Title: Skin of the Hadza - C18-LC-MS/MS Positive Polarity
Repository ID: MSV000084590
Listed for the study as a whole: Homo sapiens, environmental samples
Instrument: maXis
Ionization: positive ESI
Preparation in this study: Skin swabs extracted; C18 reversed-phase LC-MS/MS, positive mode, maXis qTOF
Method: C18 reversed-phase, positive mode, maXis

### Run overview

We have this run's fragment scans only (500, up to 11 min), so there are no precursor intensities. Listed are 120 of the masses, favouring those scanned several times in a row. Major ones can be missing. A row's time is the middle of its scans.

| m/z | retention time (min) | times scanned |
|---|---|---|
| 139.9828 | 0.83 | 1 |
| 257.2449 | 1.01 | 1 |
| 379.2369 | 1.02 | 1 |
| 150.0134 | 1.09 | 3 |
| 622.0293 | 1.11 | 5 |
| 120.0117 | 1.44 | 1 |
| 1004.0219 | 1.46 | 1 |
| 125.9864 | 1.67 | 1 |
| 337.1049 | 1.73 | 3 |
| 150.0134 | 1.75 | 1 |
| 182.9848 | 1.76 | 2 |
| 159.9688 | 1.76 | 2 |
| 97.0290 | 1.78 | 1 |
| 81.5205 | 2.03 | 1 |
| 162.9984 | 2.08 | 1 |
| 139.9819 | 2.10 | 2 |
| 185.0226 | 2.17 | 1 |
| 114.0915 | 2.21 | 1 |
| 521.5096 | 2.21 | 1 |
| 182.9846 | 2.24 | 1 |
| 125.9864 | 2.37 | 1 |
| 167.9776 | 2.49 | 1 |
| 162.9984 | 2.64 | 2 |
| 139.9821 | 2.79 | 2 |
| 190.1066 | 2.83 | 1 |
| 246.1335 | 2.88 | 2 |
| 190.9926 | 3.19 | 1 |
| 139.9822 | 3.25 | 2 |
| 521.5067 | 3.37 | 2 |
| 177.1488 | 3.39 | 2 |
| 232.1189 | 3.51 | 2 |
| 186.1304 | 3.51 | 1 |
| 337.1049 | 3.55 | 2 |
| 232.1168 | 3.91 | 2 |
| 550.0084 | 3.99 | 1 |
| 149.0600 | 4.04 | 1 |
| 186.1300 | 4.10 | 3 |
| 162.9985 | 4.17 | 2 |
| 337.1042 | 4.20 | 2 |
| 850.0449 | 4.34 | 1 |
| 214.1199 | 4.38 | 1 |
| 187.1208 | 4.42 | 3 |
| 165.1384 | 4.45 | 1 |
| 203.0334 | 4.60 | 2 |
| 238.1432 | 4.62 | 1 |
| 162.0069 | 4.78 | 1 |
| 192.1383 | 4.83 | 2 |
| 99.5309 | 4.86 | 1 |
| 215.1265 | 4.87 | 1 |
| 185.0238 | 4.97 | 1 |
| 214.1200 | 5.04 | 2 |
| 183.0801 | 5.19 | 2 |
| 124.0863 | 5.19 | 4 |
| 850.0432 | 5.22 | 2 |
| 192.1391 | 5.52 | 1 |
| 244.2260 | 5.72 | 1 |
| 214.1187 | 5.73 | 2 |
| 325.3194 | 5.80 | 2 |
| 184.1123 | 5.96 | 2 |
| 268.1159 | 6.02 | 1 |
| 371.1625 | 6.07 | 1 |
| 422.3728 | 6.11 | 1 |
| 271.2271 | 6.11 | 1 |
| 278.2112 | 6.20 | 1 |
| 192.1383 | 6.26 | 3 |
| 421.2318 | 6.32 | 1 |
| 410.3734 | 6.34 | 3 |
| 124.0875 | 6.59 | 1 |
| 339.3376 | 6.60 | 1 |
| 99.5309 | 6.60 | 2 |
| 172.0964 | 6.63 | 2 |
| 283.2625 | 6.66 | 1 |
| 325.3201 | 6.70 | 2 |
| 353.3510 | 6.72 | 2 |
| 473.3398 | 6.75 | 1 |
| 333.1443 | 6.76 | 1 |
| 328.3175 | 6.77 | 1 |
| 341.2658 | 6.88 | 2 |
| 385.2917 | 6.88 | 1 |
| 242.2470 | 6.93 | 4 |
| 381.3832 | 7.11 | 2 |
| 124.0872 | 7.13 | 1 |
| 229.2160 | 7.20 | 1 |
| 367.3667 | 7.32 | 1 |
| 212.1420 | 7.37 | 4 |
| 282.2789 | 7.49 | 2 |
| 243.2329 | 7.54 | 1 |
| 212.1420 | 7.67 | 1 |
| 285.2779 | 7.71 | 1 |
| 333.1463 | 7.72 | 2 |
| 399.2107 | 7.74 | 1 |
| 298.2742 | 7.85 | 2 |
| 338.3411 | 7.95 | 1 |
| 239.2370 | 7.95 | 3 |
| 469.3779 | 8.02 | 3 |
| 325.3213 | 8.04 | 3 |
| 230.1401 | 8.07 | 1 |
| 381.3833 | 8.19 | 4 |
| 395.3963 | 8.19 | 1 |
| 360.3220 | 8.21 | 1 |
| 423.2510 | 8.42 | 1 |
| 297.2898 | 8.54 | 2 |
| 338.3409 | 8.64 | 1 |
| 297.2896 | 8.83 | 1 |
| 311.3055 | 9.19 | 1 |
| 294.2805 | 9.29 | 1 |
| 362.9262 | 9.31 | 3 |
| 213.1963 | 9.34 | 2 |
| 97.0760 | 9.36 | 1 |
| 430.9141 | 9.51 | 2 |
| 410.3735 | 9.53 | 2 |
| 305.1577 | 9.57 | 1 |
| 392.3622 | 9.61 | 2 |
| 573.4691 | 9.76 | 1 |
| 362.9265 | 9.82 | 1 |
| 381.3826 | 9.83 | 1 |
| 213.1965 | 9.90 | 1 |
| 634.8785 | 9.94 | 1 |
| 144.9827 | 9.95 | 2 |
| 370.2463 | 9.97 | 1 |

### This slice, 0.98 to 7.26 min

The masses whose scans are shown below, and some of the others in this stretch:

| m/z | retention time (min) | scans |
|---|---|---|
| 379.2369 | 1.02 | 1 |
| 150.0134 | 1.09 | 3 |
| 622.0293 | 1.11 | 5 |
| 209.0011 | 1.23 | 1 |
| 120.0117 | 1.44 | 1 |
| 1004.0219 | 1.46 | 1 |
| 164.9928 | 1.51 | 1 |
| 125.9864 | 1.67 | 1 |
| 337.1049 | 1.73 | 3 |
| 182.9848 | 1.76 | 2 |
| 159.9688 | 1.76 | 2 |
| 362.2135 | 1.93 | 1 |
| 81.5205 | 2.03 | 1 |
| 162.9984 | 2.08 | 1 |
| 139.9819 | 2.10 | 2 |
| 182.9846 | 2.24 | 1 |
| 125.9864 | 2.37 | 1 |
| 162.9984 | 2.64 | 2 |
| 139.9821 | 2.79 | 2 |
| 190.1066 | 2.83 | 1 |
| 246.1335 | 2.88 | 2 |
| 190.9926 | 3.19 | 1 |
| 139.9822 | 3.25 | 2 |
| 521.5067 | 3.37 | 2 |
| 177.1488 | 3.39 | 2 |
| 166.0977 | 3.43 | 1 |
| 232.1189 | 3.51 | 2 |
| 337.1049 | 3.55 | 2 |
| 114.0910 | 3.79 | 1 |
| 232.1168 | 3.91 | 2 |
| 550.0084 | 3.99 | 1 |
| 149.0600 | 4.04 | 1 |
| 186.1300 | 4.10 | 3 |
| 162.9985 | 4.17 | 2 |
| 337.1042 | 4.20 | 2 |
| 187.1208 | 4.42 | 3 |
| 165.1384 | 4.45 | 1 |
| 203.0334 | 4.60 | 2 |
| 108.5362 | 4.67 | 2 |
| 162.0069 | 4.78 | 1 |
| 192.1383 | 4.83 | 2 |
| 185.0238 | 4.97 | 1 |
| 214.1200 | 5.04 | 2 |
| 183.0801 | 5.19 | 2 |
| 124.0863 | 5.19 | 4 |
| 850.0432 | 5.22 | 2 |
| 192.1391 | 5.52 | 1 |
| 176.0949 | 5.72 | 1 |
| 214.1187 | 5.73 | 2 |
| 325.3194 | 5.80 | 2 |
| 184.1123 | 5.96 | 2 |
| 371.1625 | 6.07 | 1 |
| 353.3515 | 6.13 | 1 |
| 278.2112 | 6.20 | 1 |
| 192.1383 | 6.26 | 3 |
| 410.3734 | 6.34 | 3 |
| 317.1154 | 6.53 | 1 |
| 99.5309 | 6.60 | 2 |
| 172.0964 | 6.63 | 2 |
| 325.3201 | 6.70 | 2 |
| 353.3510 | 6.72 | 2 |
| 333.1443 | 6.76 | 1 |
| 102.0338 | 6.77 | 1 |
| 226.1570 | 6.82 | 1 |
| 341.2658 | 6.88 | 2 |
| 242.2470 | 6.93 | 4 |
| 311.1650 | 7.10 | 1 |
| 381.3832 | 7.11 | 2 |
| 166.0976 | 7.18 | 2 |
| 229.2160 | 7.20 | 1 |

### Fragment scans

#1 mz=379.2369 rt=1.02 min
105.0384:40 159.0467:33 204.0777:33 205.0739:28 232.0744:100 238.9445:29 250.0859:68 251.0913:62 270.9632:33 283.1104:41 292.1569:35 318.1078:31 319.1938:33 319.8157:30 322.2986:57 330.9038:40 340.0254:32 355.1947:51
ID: Ion formula probably C24H31N2O2+. Some main peaks are unassigned, so the spectrum may be mixed.

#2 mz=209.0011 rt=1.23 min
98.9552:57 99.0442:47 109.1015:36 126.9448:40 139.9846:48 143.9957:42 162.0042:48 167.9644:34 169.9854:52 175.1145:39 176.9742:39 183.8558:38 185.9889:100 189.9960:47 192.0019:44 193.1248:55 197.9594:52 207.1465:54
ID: Losses from the precursor: CH4O to 176.9742.

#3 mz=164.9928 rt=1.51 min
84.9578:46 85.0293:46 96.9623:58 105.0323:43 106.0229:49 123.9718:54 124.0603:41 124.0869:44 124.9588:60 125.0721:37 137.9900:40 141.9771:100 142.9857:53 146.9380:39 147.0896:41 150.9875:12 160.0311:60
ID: Not annotated.

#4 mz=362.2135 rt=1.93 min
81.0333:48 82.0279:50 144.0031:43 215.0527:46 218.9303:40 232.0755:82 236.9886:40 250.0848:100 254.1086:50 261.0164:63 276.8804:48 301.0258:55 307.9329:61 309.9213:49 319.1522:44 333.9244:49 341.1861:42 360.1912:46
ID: Ion formula probably C24H28NO2+. Some main peaks are unassigned, so the spectrum may be mixed.

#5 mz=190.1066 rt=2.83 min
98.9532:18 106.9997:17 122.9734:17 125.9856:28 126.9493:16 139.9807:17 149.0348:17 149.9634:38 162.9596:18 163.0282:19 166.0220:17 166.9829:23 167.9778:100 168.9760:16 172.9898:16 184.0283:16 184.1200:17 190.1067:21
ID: Ion formula probably C8H16NO4+. This spectrum alone may not be enough to confirm it. Some main peaks are unassigned, so the spectrum may be mixed.

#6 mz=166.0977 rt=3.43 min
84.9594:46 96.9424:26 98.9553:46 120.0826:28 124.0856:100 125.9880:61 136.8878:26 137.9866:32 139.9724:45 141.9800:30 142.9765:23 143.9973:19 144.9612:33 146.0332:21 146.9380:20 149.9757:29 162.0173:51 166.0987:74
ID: Ion formula probably C8H12N3O+. This spectrum alone may not be enough to confirm it. Some main peaks are unassigned, so the spectrum may be mixed.

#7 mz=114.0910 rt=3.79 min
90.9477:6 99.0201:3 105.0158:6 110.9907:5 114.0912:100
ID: Ion formula probably C6H12NO+.

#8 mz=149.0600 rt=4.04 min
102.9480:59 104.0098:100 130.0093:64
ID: Ion formula probably C9H9O2+. Some main peaks are unassigned, so the spectrum may be mixed.

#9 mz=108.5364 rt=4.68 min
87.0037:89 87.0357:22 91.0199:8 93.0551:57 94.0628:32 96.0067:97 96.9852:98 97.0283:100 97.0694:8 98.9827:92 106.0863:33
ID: Unassigned.

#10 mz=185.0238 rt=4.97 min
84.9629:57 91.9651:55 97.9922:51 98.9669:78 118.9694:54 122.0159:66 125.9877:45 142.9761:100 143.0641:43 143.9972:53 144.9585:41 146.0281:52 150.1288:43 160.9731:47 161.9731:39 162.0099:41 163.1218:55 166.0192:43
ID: Losses from the precursor: C3H6 to 142.9761.

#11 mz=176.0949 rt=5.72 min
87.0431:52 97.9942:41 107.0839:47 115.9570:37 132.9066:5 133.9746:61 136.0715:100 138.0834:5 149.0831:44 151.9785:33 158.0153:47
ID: Losses from the precursor: HCN to 149.0831.

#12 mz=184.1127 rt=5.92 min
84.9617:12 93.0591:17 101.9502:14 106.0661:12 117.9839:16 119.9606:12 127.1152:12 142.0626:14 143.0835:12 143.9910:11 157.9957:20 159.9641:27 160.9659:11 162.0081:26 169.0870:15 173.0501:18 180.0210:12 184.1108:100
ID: Losses from the precursor: C6H6 to 106.0661. Small ions: 106.0661 C7H8N+.

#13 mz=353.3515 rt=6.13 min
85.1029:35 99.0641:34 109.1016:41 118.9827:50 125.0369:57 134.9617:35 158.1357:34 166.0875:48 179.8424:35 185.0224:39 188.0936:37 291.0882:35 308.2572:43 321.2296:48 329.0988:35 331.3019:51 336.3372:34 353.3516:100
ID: Small ions: 109.1016 C8H13+.

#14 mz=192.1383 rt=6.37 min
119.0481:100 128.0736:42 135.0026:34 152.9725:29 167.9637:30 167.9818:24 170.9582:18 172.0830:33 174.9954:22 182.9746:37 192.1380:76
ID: Ion formula probably C12H18NO+. Some main peaks are unassigned, so the spectrum may be mixed.

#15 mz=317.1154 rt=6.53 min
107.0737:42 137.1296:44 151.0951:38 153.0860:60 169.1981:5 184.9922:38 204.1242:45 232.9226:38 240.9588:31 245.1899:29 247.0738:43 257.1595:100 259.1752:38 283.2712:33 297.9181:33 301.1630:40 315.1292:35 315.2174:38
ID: Ion formula probably C16H22KO4+. This ion alone may not settle the call. Some main peaks are unassigned, so the spectrum may be mixed.

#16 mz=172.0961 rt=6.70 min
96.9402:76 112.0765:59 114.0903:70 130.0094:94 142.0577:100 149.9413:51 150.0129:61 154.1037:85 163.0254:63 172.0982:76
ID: Ion formula probably C8H14NO3+. This scan alone may not settle the call. Some main peaks are unassigned, so the spectrum may be mixed.

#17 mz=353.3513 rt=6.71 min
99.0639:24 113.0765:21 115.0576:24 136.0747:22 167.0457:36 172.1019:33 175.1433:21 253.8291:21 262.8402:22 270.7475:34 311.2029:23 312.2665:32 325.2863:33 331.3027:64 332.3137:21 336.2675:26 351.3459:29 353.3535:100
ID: Not annotated.

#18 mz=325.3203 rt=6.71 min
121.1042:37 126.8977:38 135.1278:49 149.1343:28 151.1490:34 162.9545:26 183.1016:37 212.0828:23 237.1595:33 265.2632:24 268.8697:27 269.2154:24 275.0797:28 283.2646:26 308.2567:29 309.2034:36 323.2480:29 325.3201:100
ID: Small ions: 151.1490 C11H19+.

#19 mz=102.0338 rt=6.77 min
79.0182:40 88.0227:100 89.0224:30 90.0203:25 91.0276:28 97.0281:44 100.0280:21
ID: Unknown.

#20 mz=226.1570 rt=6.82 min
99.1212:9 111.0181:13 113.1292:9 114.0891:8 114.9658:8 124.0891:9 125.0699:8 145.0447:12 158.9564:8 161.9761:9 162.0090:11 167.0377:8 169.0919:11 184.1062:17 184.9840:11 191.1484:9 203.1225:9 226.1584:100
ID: Unknown.

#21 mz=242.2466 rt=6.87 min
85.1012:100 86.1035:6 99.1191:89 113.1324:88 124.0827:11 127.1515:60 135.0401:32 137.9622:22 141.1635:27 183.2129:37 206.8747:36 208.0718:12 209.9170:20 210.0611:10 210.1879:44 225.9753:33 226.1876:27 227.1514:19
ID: Ion formula probably C15H32NO+. This scan alone may not settle the call. Some main peaks are unassigned, so the spectrum may be mixed.

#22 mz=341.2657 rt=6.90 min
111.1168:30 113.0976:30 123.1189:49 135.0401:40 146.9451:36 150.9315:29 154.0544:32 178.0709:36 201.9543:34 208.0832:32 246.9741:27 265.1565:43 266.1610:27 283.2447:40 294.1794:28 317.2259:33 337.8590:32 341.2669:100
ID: Small ions: 113.0976 C7H13O+, 111.1168 C8H15+.

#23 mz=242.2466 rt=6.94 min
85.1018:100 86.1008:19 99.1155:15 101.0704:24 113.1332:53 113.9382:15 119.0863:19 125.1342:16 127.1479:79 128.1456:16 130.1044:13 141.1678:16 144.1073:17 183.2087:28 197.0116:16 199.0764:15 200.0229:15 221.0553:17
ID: Ion formula probably C15H32NO+. This scan alone may not settle the call.

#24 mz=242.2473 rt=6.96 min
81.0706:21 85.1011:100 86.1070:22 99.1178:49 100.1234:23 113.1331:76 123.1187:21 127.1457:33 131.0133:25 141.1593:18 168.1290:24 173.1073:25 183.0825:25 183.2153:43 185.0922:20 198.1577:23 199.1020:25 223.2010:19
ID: Ion formula probably C15H32NO+. This scan alone may not settle the call. Some main peaks are unassigned, so the spectrum may be mixed.

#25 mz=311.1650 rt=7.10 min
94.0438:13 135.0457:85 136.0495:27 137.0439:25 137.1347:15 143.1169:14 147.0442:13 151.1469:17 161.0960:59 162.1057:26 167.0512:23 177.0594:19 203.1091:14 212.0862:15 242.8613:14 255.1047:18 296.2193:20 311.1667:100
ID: Tentatively Avobenzone, COc1ccc(C(=O)CC(=O)c2ccc(C(C)(C)C)cc2)cc1 or a related isomer (C20H22O3, [M+H]+).

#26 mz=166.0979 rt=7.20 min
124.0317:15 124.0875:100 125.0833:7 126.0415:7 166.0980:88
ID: Likely formula C8H11N3O ([M+H]+, ion C8H12N3O+).
Annotated peaks:
  124.0875 C6H10N3+ loss of C2H2O
  166.0980 C8H12N3O+ (precursor)
Chance of each structure for C8H11N3O [M+H]+:
  CC(=O)Nc1ccc(C)c(N)n1 (in silico): 0.07
  CC(=O)Nc1nc(N)ccc1C (in silico): 0.03
  CC(=O)Nc1cc(C)cc(N)n1 (in silico): 0.03
  something else: 0.87

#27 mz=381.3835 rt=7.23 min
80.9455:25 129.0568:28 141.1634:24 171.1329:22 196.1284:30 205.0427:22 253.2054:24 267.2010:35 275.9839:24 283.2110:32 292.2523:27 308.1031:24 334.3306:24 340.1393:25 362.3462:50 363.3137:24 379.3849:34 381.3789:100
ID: Small ions: 141.1634 C10H21+.

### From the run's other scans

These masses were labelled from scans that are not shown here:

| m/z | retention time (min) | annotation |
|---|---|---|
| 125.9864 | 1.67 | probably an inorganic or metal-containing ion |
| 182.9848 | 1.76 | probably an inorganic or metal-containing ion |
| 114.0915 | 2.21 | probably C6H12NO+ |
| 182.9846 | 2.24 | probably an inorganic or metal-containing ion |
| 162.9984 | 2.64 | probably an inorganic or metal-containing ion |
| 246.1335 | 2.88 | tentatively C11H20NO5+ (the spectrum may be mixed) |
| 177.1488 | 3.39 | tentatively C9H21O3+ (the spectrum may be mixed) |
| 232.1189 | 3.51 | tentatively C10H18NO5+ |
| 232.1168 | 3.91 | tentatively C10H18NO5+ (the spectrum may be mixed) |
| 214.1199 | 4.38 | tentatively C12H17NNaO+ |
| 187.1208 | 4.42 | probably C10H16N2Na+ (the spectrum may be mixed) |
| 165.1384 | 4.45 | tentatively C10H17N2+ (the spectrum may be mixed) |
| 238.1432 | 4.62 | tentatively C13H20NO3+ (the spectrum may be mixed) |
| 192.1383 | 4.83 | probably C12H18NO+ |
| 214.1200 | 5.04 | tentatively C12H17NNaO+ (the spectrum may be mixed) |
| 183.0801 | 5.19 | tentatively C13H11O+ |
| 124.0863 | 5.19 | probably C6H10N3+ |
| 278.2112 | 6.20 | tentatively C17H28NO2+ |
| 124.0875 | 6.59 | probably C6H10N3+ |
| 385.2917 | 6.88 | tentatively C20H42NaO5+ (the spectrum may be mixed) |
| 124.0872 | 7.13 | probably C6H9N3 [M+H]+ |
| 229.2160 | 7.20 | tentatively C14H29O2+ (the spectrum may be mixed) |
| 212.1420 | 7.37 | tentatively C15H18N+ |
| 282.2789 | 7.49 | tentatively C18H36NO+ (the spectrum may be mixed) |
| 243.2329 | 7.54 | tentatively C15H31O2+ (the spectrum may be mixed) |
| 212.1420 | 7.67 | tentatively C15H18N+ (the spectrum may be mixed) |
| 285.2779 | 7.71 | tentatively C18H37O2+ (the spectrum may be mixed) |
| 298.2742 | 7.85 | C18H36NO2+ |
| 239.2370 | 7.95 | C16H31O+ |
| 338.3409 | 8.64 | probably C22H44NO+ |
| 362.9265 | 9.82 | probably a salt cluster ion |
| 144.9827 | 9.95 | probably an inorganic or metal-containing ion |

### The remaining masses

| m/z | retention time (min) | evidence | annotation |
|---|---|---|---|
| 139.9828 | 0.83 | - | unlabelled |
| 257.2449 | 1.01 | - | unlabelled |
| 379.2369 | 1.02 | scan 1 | tentatively C24H31N2O2+ (the spectrum may be mixed) |
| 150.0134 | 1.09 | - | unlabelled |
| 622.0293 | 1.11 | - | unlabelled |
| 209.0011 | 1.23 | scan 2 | unlabelled |
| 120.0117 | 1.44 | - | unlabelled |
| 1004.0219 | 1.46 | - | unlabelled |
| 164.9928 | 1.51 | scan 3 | unlabelled |
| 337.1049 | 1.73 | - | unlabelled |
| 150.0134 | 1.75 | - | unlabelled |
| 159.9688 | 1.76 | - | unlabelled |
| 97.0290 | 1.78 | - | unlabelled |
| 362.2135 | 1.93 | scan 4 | tentatively C24H28NO2+ (the spectrum may be mixed) |
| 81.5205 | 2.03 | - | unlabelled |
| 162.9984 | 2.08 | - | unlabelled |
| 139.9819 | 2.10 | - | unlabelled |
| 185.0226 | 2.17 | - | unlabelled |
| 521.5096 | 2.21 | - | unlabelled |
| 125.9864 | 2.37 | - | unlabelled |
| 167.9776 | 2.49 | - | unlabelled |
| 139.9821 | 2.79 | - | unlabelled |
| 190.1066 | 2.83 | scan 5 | tentatively C8H16NO4+ (the spectrum may be mixed) |
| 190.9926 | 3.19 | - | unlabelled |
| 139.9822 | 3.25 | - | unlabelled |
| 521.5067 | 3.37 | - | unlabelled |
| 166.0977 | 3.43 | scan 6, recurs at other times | tentatively C8H12N3O+ (the spectrum may be mixed) (perhaps background, or a peak's tail) |
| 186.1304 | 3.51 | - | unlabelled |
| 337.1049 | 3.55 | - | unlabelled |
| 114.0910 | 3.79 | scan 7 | tentatively C6H12NO+ |
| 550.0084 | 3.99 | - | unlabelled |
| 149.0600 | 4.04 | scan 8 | tentatively C9H9O2+ (the spectrum may be mixed) |
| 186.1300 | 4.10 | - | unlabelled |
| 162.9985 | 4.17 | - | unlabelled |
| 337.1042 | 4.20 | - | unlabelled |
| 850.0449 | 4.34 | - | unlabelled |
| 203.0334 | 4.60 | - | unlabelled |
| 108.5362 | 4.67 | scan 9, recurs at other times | unlabelled (perhaps background, or a peak's tail) |
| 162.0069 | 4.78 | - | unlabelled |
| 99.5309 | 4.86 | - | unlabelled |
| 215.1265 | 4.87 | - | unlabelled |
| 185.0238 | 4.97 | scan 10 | unlabelled |
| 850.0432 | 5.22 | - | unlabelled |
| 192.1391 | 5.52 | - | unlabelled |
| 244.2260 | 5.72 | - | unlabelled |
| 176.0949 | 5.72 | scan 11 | unlabelled |
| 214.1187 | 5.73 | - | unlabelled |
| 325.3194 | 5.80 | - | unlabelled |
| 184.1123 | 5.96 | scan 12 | unlabelled |
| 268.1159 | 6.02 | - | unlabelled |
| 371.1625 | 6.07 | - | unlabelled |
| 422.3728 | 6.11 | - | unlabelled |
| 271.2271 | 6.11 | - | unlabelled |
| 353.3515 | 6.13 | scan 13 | unlabelled |
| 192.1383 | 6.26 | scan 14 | tentatively C12H18NO+ (the spectrum may be mixed) |
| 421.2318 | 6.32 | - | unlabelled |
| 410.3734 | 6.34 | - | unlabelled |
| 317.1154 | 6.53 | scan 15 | tentatively C16H22KO4+ (the spectrum may be mixed) |
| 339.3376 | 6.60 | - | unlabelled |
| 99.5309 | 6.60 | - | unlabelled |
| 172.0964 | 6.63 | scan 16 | tentatively C8H14NO3+ (the spectrum may be mixed) |
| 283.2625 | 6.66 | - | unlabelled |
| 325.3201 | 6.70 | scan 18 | unlabelled |
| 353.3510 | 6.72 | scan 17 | unlabelled |
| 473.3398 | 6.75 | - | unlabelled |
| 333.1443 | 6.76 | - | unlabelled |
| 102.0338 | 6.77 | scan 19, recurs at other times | unlabelled (perhaps background, or a peak's tail) |
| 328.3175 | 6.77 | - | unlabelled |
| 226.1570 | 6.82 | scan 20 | unlabelled |
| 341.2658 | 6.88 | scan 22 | unlabelled |
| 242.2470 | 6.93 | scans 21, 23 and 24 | tentatively C15H32NO+ (the spectrum may be mixed) |
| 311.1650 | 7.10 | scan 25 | tentatively Avobenzone or an isomer, C20H22O3 [M+H]+ |
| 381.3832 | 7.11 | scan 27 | unlabelled |
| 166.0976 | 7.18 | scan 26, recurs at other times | probably C8H11N3O [M+H]+ (perhaps background, or a peak's tail) |
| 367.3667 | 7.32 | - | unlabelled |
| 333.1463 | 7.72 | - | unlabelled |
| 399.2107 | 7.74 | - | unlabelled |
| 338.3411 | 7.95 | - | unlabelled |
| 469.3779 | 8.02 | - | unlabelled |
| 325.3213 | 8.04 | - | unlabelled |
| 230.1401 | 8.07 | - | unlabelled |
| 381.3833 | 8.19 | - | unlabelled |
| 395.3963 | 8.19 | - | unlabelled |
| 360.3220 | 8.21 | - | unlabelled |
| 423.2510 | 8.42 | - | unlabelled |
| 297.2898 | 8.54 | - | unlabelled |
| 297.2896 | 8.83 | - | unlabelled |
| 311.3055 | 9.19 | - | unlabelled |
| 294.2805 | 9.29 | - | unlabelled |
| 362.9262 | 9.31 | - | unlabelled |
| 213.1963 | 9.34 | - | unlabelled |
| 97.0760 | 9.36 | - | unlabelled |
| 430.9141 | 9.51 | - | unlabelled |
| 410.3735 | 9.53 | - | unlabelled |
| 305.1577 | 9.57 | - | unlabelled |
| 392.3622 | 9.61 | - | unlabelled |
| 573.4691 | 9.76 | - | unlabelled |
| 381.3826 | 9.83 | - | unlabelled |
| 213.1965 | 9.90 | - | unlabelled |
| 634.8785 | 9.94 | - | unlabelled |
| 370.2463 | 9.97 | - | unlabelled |